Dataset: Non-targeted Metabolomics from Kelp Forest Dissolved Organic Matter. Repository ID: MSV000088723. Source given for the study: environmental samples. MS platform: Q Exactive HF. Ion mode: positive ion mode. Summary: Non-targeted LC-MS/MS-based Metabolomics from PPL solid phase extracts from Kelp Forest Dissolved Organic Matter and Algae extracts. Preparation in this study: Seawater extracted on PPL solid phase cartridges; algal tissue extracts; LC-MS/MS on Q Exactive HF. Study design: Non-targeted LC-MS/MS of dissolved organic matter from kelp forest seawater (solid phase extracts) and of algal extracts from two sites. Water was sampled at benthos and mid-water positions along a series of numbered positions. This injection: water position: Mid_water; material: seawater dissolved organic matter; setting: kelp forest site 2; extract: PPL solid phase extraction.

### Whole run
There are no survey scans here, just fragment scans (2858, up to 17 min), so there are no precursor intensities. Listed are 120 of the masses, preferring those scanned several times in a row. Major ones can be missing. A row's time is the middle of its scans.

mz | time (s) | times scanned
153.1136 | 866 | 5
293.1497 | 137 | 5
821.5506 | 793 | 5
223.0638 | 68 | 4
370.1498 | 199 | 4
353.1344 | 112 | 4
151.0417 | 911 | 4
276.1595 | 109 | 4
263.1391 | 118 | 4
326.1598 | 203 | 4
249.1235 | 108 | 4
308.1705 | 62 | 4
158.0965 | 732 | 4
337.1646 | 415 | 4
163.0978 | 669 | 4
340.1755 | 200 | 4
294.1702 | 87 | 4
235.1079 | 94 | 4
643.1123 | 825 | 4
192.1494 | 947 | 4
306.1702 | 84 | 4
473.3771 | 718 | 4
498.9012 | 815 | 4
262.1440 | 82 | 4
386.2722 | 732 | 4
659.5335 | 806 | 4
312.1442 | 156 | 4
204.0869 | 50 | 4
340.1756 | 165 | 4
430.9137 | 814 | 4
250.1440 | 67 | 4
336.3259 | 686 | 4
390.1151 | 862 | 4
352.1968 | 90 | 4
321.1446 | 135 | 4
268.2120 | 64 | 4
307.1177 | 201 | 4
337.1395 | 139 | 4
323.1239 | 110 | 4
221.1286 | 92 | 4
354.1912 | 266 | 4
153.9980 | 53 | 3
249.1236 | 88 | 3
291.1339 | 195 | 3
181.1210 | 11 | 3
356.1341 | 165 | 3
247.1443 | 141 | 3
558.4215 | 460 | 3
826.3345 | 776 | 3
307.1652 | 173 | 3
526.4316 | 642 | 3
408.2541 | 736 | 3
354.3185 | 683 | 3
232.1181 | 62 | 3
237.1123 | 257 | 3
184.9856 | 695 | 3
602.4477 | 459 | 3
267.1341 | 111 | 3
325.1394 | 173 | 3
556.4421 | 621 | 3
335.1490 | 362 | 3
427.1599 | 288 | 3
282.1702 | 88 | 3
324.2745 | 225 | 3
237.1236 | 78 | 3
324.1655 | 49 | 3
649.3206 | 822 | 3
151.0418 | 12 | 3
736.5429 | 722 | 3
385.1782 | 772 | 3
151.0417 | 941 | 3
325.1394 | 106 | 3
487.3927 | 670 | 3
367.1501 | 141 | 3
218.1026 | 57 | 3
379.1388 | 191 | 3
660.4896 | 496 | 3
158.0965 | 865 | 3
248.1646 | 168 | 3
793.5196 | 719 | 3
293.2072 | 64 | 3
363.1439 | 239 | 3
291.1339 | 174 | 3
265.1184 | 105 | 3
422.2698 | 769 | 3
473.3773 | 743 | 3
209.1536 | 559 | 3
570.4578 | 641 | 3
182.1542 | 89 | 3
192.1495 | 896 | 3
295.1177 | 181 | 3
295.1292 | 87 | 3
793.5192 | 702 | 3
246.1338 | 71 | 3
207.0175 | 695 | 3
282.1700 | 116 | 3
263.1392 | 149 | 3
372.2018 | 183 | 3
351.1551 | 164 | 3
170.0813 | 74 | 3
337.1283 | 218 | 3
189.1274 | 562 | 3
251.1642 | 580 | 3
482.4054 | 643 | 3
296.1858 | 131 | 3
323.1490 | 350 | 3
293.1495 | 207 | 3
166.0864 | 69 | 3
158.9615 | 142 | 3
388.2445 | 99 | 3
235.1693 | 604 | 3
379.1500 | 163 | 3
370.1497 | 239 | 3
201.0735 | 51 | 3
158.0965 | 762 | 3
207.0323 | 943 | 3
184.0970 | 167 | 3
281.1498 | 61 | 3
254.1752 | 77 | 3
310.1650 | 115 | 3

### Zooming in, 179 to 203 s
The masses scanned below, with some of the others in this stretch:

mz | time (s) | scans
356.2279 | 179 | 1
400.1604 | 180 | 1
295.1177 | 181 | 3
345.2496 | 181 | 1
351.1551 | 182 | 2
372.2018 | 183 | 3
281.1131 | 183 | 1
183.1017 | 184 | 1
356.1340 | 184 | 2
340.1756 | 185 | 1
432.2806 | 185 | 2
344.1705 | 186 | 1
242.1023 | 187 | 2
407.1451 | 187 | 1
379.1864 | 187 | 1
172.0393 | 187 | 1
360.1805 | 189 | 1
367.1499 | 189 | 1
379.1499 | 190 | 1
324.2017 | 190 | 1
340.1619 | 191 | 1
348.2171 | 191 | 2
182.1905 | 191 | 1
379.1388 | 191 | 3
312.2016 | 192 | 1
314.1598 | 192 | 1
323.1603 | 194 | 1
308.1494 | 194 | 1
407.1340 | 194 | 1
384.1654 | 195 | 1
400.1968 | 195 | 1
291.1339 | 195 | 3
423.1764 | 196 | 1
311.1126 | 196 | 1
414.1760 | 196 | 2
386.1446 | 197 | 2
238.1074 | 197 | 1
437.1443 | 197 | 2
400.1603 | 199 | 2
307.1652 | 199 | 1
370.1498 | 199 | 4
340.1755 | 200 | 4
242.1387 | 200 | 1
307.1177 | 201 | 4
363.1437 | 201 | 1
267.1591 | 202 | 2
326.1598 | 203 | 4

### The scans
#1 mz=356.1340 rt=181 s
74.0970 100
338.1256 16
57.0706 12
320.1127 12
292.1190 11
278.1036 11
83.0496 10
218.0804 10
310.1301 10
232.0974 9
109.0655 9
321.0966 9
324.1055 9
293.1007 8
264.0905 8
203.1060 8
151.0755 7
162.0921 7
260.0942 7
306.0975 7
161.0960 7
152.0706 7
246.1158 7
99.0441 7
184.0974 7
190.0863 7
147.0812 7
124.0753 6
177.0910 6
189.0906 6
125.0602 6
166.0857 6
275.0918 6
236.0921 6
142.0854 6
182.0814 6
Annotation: Likely formula C16H21NO8 ([M+H]+, ion C16H22NO8+). (p = 0.82).
Peaks: 310.1301 = C15H20NO6+ (CH2O2 lost); 306.0975 = C15H16NO6+; 292.1190 = C15H18NO5+ (CH2O2 + H2O lost); 278.1036 = C14H16NO5+ (C2H6O3 lost); 275.0918 = C15H15O5+; 236.0921 = C12H14NO4+ (C4H8O4 lost); 232.0974 = C13H14NO3+ (C3H8O5 lost); 190.0863 = C11H12NO2+ (C5H10O6 lost); 189.0906 = C12H13O2+ (C4H9NO6 lost); 184.0974 = C9H14NO3+ (C7H8O5 lost); 182.0814 = C9H12NO3+ (C7H10O5 lost); 177.0910 = C11H13O2+ (C5H9NO6 lost); 162.0921 = C10H12NO+ (C6H10O7 lost); 161.0960 = C11H13O+ (C5H9NO7 lost); 152.0706 = C8H10NO2+; 151.0755 = C9H11O2+; 147.0812 = C10H11O+; 125.0602 = C7H9O2+; 124.0753 = C7H10NO+; 109.0655 = C7H9O+; 99.0441 = C5H7O2+; 83.0496 = C5H7O+; 74.0970 = C4H12N+; 57.0706 = C4H9+

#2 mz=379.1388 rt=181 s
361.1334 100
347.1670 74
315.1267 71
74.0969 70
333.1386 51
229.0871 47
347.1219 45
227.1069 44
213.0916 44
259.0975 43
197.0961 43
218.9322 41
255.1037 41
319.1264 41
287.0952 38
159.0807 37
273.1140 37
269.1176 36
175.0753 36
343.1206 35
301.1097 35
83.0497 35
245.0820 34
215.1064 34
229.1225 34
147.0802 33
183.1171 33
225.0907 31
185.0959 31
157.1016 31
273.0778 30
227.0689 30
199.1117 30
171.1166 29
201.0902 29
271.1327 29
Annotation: Likely formula C19H22O8 ([M+H]+, ion C19H23O8+). (p = 0.80).
Peaks: 271.1327 = C17H19O3+ (C2H4O5 lost); 269.1176 = C17H17O3+ (C2H6O5 lost); 259.0975 = C15H15O4+ (C4H8O4 lost); 245.0820 = C14H13O4+ (C5H10O4 lost); 229.1225 = C15H17O2+ (C4H6O6 lost); 229.0871 = C14H13O3+ (C5H10O5 lost); 227.1069 = C15H15O2+ (C4H8O6 lost); 225.0907 = C15H13O2+ (C4H10O6 lost); 215.1064 = C14H15O2+ (C5H8O6 lost); 213.0916 = C14H13O2+ (C5H10O6 lost); 199.1117 = C14H15O+ (C5H8O7 lost); 197.0961 = C14H13O+ (C5H10O7 lost); 185.0959 = C13H13O+ (C6H10O7 lost); 183.1171 = C14H15+ (C5H8O8 lost); 175.0753 = C11H11O2+; 171.1166 = C13H15+; 159.0807 = C11H11O+; 157.1016 = C12H13+; 147.0802 = C10H11O+; 83.0497 = C5H7O+

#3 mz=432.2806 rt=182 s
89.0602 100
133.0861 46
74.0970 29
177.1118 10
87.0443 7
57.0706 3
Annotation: The ion is C18H42NO10+. (p = 1.00).
Peaks: 177.1118 = C8H17O4+; 133.0861 = C6H13O3+; 89.0602 = C4H9O2+; 87.0443 = C4H7O2+

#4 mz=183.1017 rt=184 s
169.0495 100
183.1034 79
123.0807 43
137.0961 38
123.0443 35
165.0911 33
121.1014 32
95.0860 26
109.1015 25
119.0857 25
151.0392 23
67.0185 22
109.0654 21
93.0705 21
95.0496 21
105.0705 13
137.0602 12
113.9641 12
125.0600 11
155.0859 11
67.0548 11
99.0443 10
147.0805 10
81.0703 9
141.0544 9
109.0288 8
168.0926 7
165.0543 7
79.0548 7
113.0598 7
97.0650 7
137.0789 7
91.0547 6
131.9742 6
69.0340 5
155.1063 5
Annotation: Likely formula C10H14O3 ([M+H]+, ion C10H15O3+). (p = 0.77).
Peaks: 183.1034 = C10H15O3+ (precursor); 165.0911 = C10H13O2+ (H2O lost); 155.1063 = C9H15O2+ (CO lost); 147.0805 = C10H11O+ (2 H2O lost); 141.0544 = C7H9O3+ (C3H6 lost); 137.0961 = C9H13O+ (CH2O2 lost); 137.0602 = C8H9O2+ (C2H6O lost); 125.0600 = C7H9O2+ (C3H6O lost); 123.0807 = C8H11O+ (C2H4O2 lost); 123.0443 = C7H7O2+ (C3H8O lost); 121.1014 = C9H13+ (CH2O3 lost); 119.0857 = C9H11+ (CH2O2 + H2O lost); 113.0598 = C6H9O2+ (C4H6O lost); 109.1015 = C8H13+ (C2H2O3 lost); 109.0654 = C7H9O+ (C3H6O2 lost); 109.0288 = C6H5O2+ (C4H10O lost); 105.0705 = C8H9+ (C2H6O3 lost); 99.0443 = C5H7O2+ (C5H8O lost); 97.0650 = C6H9O+ (C4H6O2 lost); 95.0860 = C7H11+ (C3H4O3 lost); 95.0496 = C6H7O+ (C4H8O2 lost); 93.0705 = C7H9+ (C3H6O3 lost); 91.0547 = C7H7+ (C3H8O3 lost); 81.0703 = C6H9+ (C4H6O3 lost); 79.0548 = C6H7+ (C4H8O3 lost); 69.0340 = C4H5O+ (C6H10O2 lost); 67.0548 = C5H7+ (C5H8O3 lost); 67.0185 = C4H3O+ (C6H12O2 lost)

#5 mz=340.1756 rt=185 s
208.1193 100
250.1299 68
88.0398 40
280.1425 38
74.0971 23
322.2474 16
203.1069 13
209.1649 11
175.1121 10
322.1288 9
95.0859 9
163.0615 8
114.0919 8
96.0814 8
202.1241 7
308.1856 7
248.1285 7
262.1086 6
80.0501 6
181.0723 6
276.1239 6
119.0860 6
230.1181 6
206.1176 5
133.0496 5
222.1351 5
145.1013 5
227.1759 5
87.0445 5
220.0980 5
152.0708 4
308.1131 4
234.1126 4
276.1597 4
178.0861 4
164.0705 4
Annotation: The ion is C17H26NO6+. (p = 0.99).
Peaks: 276.1597 = C16H22NO3+ (CH2O2 + H2O lost); 276.1239 = C15H18NO4+; 262.1086 = C14H16NO4+; 250.1299 = C10H20NO6+ (C7H6 lost); 248.1285 = C14H18NO3+ (C3H8O3 lost); 234.1126 = C13H16NO3+ (C4H10O3 lost); 230.1181 = C14H16NO2+; 222.1351 = C9H20NO5+ (C8H6O lost); 220.0980 = C12H14NO3+ (C5H12O3 lost); 208.1193 = C8H18NO5+ (C9H8O lost); 206.1176 = C12H16NO2+ (C5H10O4 lost); 203.1069 = C13H15O2+ (C4H11NO4 lost); 202.1241 = C13H16NO+ (C4H10O5 lost); 178.0861 = C10H12NO2+ (C7H14O4 lost); 175.1121 = C12H15O+ (C5H11NO5 lost); 164.0705 = C9H10NO2+ (C8H16O4 lost); 163.0615 = C6H11O5+ (C11H15NO lost); 152.0708 = C8H10NO2+ (C9H16O4 lost); 145.1013 = C11H13+ (C6H13NO6 lost); 133.0496 = C5H9O4+; 119.0860 = C9H11+; 114.0919 = C6H12NO+; 96.0814 = C6H10N+; 95.0859 = C7H11+; 88.0398 = C3H6NO2+; 87.0445 = C4H7O2+; 80.0501 = C5H6N+; 74.0971 = C4H12N+

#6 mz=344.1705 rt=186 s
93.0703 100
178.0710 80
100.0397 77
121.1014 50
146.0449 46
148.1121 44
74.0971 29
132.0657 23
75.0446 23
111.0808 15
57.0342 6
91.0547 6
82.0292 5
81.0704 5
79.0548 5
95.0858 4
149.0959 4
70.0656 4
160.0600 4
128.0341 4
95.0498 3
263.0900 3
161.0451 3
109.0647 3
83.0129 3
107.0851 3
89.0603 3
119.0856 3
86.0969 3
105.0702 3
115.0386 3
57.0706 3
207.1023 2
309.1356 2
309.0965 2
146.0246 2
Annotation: The ion is C16H26NO7+. (p = 0.99).
Peaks: 178.0710 = C6H12NO5+ (C10H14O2 lost); 148.1121 = C10H14N+ (C6H12O7 lost); 146.0449 = C5H8NO4+ (C11H18O3 lost); 132.0657 = C5H10NO3+; 121.1014 = C9H13+; 111.0808 = C7H11O+; 100.0397 = C4H6NO2+; 95.0858 = C7H11+; 93.0703 = C7H9+; 91.0547 = C7H7+; 82.0292 = C4H4NO+; 81.0704 = C6H9+; 79.0548 = C6H7+; 75.0446 = C3H7O2+; 74.0971 = C4H12N+; 57.0342 = C3H5O+

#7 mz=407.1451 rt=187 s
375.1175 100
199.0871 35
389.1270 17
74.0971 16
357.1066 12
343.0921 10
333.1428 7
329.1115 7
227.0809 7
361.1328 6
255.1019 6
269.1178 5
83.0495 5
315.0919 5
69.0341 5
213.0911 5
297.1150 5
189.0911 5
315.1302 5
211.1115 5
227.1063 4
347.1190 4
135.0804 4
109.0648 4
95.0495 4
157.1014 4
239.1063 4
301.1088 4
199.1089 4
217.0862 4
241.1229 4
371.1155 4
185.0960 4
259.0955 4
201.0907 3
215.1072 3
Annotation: Ion formula probably C19H23N2O8+. This ion alone may not settle the call.

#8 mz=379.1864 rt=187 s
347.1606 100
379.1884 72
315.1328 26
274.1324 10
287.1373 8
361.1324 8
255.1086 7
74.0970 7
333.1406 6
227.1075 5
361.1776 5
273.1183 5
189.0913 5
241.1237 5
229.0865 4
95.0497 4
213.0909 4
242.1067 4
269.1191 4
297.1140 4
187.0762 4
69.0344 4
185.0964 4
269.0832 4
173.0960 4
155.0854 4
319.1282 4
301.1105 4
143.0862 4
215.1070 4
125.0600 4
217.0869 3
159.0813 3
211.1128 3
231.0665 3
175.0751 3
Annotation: Neutral losses: CH4O to 347.1606. Tentative formulas, best first: C19H27N2O6+ 0.87. If right, neutral C19H26N2O6, [M+H]+. If C19H27N2O6+: fragment formulas: 361.1776 C19H25N2O5+, 347.1606 C18H23N2O5+, 241.1237 C16H17O2+, 229.0865 C14H13O3+, 227.1075 C15H15O2+, 213.0909 C14H13O2+, 189.0913 C12H13O2+, 187.0762 C12H11O2+, 95.0497 C6H7O+, 74.0970 C4H12N+.

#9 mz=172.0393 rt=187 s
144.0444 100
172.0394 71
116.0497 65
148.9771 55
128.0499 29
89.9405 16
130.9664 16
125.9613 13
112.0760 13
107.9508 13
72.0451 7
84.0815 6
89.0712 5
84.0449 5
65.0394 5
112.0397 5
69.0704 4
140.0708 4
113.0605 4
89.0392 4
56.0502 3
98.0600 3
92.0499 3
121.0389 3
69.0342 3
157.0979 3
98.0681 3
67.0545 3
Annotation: Ion formula probably C10H6NO2+. The call may need more than this one scan. (p = 0.84).
Peaks: 172.0394 = C10H6NO2+ (precursor); 144.0444 = C9H6NO+ (CO lost); 128.0499 = C9H6N+ (CO2 lost); 116.0497 = C8H6N+ (C2O2 lost)

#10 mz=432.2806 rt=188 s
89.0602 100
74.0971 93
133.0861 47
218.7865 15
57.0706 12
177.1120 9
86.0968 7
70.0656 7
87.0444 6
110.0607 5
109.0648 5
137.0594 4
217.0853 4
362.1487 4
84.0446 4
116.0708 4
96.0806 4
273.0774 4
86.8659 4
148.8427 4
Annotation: Ion formula probably C18H42NO10+. (p = 0.90). Likely class: Organooxygen compounds.
Peaks: 177.1120 = C8H17O4+; 137.0594 = C8H9O2+; 133.0861 = C6H13O3+; 109.0648 = C7H9O+; 89.0602 = C4H9O2+; 87.0444 = C4H7O2+; 57.0706 = C4H9+

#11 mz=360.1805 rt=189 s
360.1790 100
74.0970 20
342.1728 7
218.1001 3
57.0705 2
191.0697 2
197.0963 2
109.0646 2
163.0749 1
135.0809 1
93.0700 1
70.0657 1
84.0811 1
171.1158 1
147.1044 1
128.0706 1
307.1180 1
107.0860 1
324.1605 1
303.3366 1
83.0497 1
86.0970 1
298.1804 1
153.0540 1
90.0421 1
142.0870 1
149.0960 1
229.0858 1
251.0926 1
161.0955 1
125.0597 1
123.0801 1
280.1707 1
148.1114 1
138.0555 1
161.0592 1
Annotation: Small ions: 142.0870 C7H12NO2+, 135.0809 C9H11O+, 128.0706 C6H10NO2+, 109.0646 C7H9O+, 107.0860 C8H11+, 93.0700 C7H9+, 86.0970 C5H12N+, 84.0811 C5H10N+, 83.0497 C5H7O+, 74.0970 C4H12N+, 70.0657 C4H8N+, 57.0705 C4H9+.

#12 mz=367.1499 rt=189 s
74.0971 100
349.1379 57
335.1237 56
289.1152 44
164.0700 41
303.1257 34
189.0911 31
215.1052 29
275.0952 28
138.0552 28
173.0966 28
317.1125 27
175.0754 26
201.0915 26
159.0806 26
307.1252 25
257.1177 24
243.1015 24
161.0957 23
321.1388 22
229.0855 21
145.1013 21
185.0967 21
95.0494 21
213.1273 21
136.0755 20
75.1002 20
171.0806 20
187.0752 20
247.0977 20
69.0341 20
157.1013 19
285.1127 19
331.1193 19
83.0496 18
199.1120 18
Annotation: Neutral losses: CH4O to 335.1237, C8H13NO5 to 164.0700. Small ions: 171.0806 C12H11O+, 159.0806 C11H11O+, 157.1013 C12H13+, 145.1013 C11H13+, 138.0552 C7H8NO2+, 95.0494 C6H7O+, 83.0496 C5H7O+, 74.0971 C4H12N+, 69.0341 C4H5O+.

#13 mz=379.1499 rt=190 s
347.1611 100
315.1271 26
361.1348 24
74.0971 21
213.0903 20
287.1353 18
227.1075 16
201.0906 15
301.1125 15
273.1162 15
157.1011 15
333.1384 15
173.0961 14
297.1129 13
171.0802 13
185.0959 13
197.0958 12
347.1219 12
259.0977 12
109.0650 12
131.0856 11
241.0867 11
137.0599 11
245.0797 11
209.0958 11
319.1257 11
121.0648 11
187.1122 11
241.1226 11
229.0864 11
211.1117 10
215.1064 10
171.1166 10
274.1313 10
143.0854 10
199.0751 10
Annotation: Ion formula probably C18H23N2O7+. The call may need more than this one scan.

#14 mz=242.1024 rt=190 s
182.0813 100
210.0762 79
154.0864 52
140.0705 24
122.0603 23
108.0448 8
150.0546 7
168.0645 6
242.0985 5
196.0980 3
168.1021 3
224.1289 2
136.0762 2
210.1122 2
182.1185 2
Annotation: Likely formula C11H15NO5 ([M+H]+, ion C11H16NO5+). (p = 0.91).
Peaks: 210.0762 = C10H12NO4+ (CH4O lost); 182.0813 = C9H12NO3+ (C2H4O2 lost); 154.0864 = C8H12NO2+ (C3H4O3 lost); 150.0546 = C8H8NO2+ (C3H8O3 lost); 140.0705 = C7H10NO2+ (C4H6O3 lost); 122.0603 = C7H8NO+ (C4H8O4 lost); 108.0448 = C6H6NO+ (C5H10O4 lost)

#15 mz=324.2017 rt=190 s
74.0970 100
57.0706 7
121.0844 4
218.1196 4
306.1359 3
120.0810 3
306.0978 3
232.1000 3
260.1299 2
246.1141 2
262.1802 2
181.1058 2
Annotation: Small ions: 74.0970 C4H12N+. Tentative formulas, best first: C14H30NO7+ 0.35.

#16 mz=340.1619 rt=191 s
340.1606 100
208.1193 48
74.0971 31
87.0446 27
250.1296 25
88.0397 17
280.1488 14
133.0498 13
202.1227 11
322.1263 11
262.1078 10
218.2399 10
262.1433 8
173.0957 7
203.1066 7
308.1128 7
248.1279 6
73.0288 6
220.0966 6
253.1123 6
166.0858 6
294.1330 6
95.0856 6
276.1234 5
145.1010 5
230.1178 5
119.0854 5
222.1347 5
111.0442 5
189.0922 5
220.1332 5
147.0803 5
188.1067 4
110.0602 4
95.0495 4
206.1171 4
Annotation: Neutral losses: C5H8O4 to 208.1193. Small ions: 133.0498 C5H9O4+, 119.0854 C9H11+, 111.0442 C6H7O2+, 110.0602 C6H8NO+, 95.0856 C7H11+, 95.0495 C6H7O+, 88.0397 C3H6NO2+, 87.0446 C4H7O2+, 74.0971 C4H12N+, 73.0288 C3H5O2+.

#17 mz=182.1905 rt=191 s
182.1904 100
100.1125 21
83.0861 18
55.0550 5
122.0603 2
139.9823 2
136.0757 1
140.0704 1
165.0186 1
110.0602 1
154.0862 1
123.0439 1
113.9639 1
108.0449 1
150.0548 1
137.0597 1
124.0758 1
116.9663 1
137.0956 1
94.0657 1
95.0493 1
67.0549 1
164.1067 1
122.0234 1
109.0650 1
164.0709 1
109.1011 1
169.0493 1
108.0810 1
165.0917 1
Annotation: The ion is C12H24N+. (p = 1.00).
Peaks: 182.1904 = C12H24N+ (precursor); 100.1125 = C6H14N+ (C6H10 lost); 83.0861 = C6H11+ (C6H13N lost); 55.0550 = C4H7+ (C8H17N lost)

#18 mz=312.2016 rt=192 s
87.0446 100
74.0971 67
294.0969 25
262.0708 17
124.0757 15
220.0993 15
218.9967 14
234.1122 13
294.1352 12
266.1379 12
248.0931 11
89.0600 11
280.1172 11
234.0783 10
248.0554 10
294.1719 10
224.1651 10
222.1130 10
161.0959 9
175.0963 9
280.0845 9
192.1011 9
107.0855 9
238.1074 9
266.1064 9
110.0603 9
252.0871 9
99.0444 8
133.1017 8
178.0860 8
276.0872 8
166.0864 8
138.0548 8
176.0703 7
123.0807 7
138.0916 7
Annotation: The ion is C13H30NO7+. This scan alone may not settle the call. (p = 0.97).
Peaks: 166.0864 = C9H12NO2+; 161.0959 = C11H13O+; 133.1017 = C10H13+; 123.0807 = C8H11O+; 107.0855 = C8H11+; 99.0444 = C5H7O2+; 89.0600 = C4H9O2+; 87.0446 = C4H7O2+

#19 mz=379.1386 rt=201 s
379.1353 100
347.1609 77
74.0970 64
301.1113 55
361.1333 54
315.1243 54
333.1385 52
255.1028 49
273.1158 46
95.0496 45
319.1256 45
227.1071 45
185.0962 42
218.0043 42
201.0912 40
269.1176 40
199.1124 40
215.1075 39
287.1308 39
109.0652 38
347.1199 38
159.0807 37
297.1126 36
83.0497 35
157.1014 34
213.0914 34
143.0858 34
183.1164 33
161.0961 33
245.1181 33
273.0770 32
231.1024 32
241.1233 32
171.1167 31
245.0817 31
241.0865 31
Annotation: Ion formula probably C19H23O8+. (p = 0.59).
Peaks: 315.1243 = C18H19O5+ (CH2O2 + H2O lost); 297.1126 = C18H17O4+; 273.0770 = C15H13O5+ (C4H10O3 lost); 269.1176 = C17H17O3+ (C2H6O5 lost); 255.1028 = C16H15O3+ (C3H8O5 lost); 245.1181 = C15H17O3+ (C4H6O5 lost); 245.0817 = C14H13O4+ (C5H10O4 lost); 241.1233 = C16H17O2+ (C3H6O6 lost); 241.0865 = C15H13O3+ (C4H10O5 lost); 231.1024 = C14H15O3+ (C5H8O5 lost); 227.1071 = C15H15O2+ (C4H8O6 lost); 215.1075 = C14H15O2+ (C5H8O6 lost); 213.0914 = C14H13O2+ (C5H10O6 lost); 201.0912 = C13H13O2+ (C6H10O6 lost); 199.1124 = C14H15O+ (C5H8O7 lost); 185.0962 = C13H13O+ (C6H10O7 lost); 171.1167 = C13H15+; 161.0961 = C11H13O+; 159.0807 = C11H11O+; 157.1014 = C12H13+; 143.0858 = C11H11+; 109.0652 = C7H9O+; 95.0496 = C6H7O+; 83.0497 = C5H7O+

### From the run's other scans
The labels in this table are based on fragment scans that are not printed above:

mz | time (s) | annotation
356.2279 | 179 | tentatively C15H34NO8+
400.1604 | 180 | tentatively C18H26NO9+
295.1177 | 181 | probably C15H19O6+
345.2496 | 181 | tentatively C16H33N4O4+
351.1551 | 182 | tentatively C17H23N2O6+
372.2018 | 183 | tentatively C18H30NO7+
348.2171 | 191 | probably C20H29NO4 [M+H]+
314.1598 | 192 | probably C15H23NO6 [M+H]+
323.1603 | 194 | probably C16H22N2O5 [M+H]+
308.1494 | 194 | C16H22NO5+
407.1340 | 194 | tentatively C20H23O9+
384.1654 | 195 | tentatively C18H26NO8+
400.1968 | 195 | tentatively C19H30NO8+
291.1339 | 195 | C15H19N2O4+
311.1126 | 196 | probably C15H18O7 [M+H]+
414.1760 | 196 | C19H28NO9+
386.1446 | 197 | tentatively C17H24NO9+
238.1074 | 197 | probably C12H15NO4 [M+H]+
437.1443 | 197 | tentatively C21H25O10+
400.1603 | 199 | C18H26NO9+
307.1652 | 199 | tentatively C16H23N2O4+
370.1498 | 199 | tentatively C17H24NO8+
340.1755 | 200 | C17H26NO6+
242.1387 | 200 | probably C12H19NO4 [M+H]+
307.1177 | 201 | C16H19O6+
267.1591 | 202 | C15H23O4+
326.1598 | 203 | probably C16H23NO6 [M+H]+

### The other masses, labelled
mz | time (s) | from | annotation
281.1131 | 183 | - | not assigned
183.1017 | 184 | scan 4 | probably C10H14O3 [M+H]+
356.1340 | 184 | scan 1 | probably C16H21NO8 [M+H]+
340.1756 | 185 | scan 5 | C17H26NO6+
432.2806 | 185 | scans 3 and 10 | C18H42NO10+, in a PEG-type series, so probably a contaminant
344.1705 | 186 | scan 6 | C16H26NO7+
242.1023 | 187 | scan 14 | probably C11H15NO5 [M+H]+
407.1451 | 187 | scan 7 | tentatively C19H23N2O8+
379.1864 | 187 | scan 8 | not assigned
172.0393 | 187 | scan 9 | tentatively C10H6NO2+
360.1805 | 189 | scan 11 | not assigned
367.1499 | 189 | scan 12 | not assigned
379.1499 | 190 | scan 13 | tentatively C18H23N2O7+
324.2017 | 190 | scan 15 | not assigned
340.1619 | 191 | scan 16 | not assigned
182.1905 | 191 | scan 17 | C12H24N+
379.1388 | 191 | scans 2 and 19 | probably C19H22O8 [M+H]+
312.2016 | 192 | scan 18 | probably C13H30NO7+
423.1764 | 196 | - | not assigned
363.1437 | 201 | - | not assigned